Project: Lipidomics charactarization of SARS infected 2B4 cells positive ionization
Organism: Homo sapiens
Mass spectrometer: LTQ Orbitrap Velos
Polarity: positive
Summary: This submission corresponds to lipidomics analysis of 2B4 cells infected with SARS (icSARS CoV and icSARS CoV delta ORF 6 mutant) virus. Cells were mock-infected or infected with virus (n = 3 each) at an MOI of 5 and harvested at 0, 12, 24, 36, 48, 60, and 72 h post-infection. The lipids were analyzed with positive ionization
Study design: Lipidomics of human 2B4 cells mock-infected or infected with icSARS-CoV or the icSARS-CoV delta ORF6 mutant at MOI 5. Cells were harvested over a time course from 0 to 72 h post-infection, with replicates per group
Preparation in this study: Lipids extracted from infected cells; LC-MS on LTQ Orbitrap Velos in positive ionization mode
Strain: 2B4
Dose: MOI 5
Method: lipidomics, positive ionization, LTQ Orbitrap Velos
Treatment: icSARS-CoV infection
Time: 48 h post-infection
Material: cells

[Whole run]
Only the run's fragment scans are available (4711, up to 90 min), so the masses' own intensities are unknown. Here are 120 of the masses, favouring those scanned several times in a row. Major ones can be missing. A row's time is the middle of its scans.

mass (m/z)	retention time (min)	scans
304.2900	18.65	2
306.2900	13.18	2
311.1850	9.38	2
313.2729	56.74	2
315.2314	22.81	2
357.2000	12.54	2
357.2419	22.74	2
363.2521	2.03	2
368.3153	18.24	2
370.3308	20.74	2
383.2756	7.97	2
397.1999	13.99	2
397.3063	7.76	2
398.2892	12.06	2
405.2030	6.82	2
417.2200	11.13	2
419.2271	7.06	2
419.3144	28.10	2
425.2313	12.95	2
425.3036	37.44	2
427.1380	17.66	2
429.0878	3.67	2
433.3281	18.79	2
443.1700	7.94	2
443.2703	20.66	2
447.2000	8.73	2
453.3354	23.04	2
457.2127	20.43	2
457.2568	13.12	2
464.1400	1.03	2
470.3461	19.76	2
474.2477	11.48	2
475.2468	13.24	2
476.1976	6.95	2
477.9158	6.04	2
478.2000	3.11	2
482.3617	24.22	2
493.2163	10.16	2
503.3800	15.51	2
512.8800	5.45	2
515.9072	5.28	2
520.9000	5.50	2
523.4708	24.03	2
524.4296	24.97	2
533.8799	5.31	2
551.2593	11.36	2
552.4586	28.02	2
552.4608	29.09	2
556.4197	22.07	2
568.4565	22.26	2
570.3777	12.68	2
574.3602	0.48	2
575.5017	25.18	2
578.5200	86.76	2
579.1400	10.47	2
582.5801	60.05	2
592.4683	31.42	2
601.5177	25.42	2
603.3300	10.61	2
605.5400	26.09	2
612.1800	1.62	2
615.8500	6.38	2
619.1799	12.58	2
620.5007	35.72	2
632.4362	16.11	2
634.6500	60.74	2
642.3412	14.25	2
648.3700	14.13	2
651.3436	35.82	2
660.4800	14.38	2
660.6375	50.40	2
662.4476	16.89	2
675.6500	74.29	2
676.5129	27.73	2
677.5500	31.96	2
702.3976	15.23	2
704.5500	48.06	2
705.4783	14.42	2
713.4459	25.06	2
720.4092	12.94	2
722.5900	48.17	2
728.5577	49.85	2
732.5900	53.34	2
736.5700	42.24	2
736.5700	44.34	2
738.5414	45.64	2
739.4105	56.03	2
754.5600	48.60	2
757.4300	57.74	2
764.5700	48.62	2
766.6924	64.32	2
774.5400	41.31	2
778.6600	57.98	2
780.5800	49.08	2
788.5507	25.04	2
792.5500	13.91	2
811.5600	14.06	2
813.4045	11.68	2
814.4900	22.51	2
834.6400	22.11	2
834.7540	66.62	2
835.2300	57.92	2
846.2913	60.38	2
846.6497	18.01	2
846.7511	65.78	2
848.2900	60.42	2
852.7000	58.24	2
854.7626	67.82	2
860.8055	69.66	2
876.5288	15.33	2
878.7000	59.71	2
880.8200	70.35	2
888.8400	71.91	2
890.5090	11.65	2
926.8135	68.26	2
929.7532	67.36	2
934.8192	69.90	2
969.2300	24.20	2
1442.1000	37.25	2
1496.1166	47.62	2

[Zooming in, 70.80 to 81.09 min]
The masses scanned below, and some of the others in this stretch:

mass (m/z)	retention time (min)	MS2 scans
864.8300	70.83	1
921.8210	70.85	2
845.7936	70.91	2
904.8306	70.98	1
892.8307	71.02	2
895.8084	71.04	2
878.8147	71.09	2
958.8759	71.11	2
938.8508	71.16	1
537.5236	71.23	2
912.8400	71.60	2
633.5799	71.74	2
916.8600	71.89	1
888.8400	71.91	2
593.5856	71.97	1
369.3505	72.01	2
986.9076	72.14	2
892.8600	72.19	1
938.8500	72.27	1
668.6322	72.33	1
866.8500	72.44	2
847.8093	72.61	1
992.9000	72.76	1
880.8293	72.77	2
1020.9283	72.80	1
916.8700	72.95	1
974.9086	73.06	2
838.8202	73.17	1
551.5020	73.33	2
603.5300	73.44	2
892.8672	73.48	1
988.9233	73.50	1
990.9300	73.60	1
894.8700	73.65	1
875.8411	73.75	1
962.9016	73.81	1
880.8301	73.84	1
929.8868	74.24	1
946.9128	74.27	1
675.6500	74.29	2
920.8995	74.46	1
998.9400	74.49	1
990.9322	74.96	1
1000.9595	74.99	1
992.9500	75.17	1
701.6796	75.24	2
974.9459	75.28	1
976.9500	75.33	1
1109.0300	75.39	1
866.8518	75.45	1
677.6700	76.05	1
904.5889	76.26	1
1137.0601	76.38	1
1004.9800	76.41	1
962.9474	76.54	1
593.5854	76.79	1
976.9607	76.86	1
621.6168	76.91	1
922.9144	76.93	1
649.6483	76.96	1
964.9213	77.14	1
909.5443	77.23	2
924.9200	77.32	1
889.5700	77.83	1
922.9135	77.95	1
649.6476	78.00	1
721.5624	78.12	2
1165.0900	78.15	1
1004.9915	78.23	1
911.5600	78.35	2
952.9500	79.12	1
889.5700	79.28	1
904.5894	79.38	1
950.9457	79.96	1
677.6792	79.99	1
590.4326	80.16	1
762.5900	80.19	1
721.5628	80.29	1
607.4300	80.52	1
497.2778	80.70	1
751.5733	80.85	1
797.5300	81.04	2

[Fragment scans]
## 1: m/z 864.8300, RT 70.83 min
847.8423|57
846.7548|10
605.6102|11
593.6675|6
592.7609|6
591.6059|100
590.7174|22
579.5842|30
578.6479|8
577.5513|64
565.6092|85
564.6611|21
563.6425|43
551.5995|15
Ion formula probably C55H108NO5+. The selected precursor is its M+2 isotope peak.

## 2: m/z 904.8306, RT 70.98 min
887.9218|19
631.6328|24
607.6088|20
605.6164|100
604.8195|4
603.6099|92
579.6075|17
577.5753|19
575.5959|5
Ion formula probably C57H110NO6+. A better scan would help confirm this.

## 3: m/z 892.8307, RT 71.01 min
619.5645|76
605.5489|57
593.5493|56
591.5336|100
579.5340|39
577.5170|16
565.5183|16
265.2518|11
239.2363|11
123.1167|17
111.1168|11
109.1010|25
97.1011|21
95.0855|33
Lipid: TG 53:1 (C56H106O6, [M+NH4]+).
Assigned peaks:
619.5645 = C40H75O4+
605.5489 = C39H73O4+
593.5493 = C38H73O4+
591.5336 = C38H71O4+
579.5340 = C37H71O4+
577.5170 = C37H69O4+
565.5183 = C36H69O4+
265.2518 = C18H33O+
239.2363 = C16H31O+
123.1167 = C9H15+
111.1168 = C8H15+
109.1010 = C8H13+
97.1011 = C7H13+
95.0855 = C7H11+

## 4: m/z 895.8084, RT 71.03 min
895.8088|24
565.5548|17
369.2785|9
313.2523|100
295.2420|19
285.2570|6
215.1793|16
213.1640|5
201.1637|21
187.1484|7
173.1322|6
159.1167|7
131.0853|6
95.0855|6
Ion C59H107O5+, likely [M+H]+ of C59H106O5; structure open. (p = 0.94). Class: Glycerolipids.
Assigned peaks:
895.8088 = precursor
565.5548 = C37H73O3+
369.2785 = C25H37O2+
313.2523 = C22H33O+
295.2420 = C22H31+
285.2570 = C21H33+
215.1793 = C16H23+
213.1640 = C16H21+
201.1637 = C15H21+
187.1484 = C14H19+
173.1322 = C13H17+
159.1167 = C12H15+
131.0853 = C10H11+
95.0855 = C7H11+

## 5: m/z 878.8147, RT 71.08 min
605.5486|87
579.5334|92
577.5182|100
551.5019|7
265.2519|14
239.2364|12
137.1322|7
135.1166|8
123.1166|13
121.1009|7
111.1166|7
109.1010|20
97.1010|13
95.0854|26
Lipid: TG 52:1 (C55H104O6, [M+NH4]+).
Assigned peaks:
605.5486 = C39H73O4+
579.5334 = C37H71O4+
577.5182 = C37H69O4+
551.5019 = C35H67O4+
265.2519 = C18H33O+
239.2364 = C16H31O+
137.1322 = C10H17+
135.1166 = C10H15+
123.1166 = C9H15+
121.1009 = C9H13+
111.1166 = C8H15+
109.1010 = C8H13+
97.1010 = C7H13+
95.0854 = C7H11+

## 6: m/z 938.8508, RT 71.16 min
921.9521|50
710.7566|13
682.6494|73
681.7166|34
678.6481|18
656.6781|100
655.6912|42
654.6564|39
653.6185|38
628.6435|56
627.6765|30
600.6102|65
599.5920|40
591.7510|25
Ion formula probably C61H112NO5+. Another ion of the same compound would help confirm this.

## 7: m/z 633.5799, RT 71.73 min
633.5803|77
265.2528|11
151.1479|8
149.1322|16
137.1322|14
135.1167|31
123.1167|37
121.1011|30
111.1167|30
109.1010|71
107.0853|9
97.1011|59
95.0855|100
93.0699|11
Ion formula probably C41H77O4+. (p = 0.81).
Assigned peaks:
633.5803 = precursor
265.2528 = C18H33O+
151.1479 = C11H19+
149.1322 = C11H17+
137.1322 = C10H17+
135.1167 = C10H15+
123.1167 = C9H15+
121.1011 = C9H13+
111.1167 = C8H15+
109.1010 = C8H13+
107.0853 = C8H11+
97.1011 = C7H13+
95.0855 = C7H11+
93.0699 = C7H9+

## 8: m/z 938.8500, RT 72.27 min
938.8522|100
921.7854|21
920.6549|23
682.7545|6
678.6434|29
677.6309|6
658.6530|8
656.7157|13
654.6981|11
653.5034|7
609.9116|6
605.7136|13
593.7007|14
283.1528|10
Ion formula probably C59H113NNaO5+. Another ion of the same compound would help confirm this.

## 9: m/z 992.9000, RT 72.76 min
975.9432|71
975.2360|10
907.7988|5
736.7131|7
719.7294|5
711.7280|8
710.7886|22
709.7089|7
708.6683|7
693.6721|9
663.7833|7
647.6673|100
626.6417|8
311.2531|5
Ion formula probably C65H118NO5+.
Assigned peaks:
693.6721 = C45H89O4+
647.6673 = C44H87O2+
626.6417 = C40H84NO3+

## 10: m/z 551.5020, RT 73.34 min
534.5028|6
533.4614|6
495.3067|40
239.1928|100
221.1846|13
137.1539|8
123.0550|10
Composition C35H67O4+; not identified further. A better scan would help confirm this.

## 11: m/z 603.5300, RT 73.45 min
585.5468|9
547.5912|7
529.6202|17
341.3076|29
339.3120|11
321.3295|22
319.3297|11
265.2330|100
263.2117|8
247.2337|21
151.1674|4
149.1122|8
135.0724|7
Composition C39H71O4+; not identified further. A better scan would help confirm this. Some main peaks are unassigned, so the spectrum may be mixed.

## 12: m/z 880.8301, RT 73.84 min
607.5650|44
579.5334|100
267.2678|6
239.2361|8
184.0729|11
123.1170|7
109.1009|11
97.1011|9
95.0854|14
Lipid: TG 52:0 (C55H106O6, [M+NH4]+).
Assigned peaks:
607.5650 = C39H75O4+
579.5334 = C37H71O4+
267.2678 = C18H35O+
239.2361 = C16H31O+
123.1170 = C9H15+
109.1009 = C8H13+
97.1011 = C7H13+
95.0854 = C7H11+

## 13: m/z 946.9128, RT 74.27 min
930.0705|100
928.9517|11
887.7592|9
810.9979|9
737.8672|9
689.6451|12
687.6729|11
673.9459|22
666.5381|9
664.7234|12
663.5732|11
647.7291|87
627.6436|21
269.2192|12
Ion formula probably C61H120NO5+. A better scan would help confirm this.

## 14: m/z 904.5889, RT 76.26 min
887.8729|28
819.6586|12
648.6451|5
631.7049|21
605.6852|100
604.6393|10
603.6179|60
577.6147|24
Ion formula probably C47H87NO13P+.

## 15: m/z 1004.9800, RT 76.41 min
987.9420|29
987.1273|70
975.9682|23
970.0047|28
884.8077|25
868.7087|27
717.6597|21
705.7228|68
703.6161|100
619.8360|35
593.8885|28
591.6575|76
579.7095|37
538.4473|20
Ion formula probably C65H128NO5+. The selected precursor is its M+2 isotope peak.

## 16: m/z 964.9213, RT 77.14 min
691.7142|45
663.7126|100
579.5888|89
Ion formula probably C61H122NO6+. A better scan would help confirm this.

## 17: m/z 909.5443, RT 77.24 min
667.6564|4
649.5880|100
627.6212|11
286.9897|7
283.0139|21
Likely the lipid PI 38:4 (C47H83O13P, [M+Na]+). (p = 0.80)

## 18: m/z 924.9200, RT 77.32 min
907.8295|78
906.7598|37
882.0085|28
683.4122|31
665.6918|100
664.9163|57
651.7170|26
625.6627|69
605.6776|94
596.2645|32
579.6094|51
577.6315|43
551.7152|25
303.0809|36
Ion formula probably C59H120NO5+. The selected precursor is its M+2 isotope peak.

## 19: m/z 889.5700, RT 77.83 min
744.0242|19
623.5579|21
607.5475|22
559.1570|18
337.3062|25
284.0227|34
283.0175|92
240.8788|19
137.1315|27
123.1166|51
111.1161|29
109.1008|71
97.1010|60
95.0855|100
A weak lead: PI 38:4, C47H83O13P, [M+H]+. The selected precursor is its M+2 isotope peak. (p = 0.50)

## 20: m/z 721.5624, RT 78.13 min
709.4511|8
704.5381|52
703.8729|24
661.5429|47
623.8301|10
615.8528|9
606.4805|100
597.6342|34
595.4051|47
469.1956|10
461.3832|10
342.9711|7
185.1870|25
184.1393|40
Neutral losses: NH3 to 704.5381, C2H4O2 to 661.5429. Formula: undetermined. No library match.

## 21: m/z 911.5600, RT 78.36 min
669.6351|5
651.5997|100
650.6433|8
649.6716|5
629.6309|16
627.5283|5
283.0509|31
Likely the lipid PI 38:3 (C47H85O13P, [M+Na]+). A better scan would help confirm this. (p = 0.90)

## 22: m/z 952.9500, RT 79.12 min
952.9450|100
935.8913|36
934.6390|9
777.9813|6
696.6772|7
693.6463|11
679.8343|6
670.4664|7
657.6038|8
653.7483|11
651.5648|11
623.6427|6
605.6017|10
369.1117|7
Ion formula probably C61H124NO5+. The selected precursor is its M+2 isotope peak.

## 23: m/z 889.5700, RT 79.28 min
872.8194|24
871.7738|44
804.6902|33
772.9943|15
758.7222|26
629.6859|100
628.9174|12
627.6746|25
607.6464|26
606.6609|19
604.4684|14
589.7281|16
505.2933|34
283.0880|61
Ion formula probably C45H85NaO13P+. The selected precursor is its M+2 isotope peak.

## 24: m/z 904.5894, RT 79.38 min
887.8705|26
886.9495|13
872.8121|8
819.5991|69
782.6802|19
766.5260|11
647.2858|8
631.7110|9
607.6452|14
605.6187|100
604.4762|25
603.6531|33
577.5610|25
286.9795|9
Ion formula probably C47H87NO13P+. A better scan would help confirm this.

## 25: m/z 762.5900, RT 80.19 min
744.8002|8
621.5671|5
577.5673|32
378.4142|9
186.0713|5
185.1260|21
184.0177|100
Ion formula probably C44H81N3O5P+. Another ion of the same compound would help confirm this. (p = 0.51)

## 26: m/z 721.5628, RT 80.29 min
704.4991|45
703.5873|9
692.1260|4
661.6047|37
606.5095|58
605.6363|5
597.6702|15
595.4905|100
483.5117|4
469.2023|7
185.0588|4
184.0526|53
Ion formula probably C42H78N2O5P+. A better scan would help confirm this.

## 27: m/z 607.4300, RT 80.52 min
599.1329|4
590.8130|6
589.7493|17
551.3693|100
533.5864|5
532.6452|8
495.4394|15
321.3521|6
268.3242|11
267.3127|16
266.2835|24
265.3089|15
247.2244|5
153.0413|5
Neutral losses: C4H8 to 551.3693. Formula candidates: C34H59N2O7+, score 0.10. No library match.

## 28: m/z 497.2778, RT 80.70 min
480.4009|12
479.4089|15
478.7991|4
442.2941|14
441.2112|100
Composition C28H43NaO4P+; not identified further. Another ion of the same compound would help confirm this. Some main peaks are unassigned, so the spectrum may be mixed.

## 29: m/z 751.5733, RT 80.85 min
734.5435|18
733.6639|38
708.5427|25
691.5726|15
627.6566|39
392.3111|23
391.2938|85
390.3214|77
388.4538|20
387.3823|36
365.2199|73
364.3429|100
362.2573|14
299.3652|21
Formula candidates: C45H75N4O5+, score 0.10. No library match.

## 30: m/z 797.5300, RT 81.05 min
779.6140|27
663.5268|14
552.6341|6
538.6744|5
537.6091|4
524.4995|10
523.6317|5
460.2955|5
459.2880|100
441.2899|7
Ion formula probably C42H79NaO10P+.
Assigned peaks:
459.2880 = C24H44O6P+

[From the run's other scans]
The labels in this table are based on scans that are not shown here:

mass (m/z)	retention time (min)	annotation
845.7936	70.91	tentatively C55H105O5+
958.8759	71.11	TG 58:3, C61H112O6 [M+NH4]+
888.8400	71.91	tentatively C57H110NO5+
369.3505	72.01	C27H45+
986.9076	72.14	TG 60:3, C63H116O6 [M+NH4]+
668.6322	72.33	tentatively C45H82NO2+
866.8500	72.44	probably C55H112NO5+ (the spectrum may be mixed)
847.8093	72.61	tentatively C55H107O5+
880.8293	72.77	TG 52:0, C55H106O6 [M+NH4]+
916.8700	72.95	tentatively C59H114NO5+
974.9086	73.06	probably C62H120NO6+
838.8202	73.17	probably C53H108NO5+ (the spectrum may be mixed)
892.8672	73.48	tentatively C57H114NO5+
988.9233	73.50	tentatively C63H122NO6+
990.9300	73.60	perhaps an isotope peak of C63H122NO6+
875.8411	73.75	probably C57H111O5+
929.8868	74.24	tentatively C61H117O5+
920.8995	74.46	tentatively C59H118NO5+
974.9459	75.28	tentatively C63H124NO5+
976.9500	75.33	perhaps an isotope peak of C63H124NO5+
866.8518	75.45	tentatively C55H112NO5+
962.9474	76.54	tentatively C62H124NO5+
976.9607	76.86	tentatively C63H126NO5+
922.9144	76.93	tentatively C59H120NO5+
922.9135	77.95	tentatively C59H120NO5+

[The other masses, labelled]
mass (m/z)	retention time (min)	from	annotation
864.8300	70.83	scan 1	perhaps an isotope peak of C55H108NO5+
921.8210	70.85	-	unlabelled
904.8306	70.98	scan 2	tentatively C57H110NO6+
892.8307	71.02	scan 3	TG 53:1, C56H106O6 [M+NH4]+
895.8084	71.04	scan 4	probably C59H106O5 [M+H]+
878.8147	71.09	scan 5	TG 52:1, C55H104O6 [M+NH4]+
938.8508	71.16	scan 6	tentatively C61H112NO5+
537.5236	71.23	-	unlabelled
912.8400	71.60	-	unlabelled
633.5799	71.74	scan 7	tentatively C41H77O4+
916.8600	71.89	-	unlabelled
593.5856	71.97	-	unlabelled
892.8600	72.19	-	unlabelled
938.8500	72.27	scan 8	tentatively C59H113NNaO5+
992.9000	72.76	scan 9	tentatively C65H118NO5+
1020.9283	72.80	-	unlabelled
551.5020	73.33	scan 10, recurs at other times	probably C35H67O4+ (perhaps background, or a peak's tail)
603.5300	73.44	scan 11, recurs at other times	probably C39H71O4+ (the spectrum may be mixed) (perhaps background, or a peak's tail)
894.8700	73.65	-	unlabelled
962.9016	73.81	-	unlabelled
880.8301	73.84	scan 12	TG 52:0, C55H106O6 [M+NH4]+
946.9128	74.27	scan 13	tentatively C61H120NO5+
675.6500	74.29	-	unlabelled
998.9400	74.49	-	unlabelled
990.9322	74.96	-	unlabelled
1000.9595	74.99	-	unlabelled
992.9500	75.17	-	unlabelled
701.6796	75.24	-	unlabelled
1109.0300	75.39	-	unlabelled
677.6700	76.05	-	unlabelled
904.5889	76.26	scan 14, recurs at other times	tentatively C47H87NO13P+ (perhaps background, or a peak's tail)
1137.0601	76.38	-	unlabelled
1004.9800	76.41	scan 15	perhaps an isotope peak of C65H128NO5+
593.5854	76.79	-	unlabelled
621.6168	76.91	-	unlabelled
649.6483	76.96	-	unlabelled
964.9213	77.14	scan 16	tentatively C61H122NO6+
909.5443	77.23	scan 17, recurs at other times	likely PI 38:4, C47H83O13P [M+Na]+ (perhaps background, or a peak's tail)
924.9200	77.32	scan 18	perhaps an isotope peak of C59H120NO5+
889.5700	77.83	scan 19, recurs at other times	perhaps an isotope peak of C47H84O13P+ (perhaps background, or a peak's tail)
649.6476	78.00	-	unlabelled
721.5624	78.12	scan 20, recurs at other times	unlabelled (perhaps background, or a peak's tail)
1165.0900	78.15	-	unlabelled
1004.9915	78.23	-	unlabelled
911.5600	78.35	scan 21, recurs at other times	likely PI 38:3, C47H85O13P [M+Na]+ (perhaps background, or a peak's tail)
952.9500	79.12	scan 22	perhaps an isotope peak of C61H124NO5+
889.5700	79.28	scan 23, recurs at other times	perhaps an isotope peak of C45H85NaO13P+ (perhaps background, or a peak's tail)
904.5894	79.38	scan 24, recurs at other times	tentatively C47H87NO13P+ (perhaps background, or a peak's tail)
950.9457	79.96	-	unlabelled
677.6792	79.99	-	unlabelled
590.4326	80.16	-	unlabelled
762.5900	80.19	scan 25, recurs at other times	tentatively C44H81N3O5P+ (perhaps background, or a peak's tail)
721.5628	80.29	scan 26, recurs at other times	tentatively C42H78N2O5P+ (perhaps background, or a peak's tail)
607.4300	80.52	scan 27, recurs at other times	unlabelled (perhaps background, or a peak's tail)
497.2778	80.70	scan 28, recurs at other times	probably C28H43NaO4P+ (the spectrum may be mixed) (perhaps background, or a peak's tail)
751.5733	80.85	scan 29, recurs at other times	unlabelled (perhaps background, or a peak's tail)
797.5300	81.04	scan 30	tentatively C42H79NaO10P+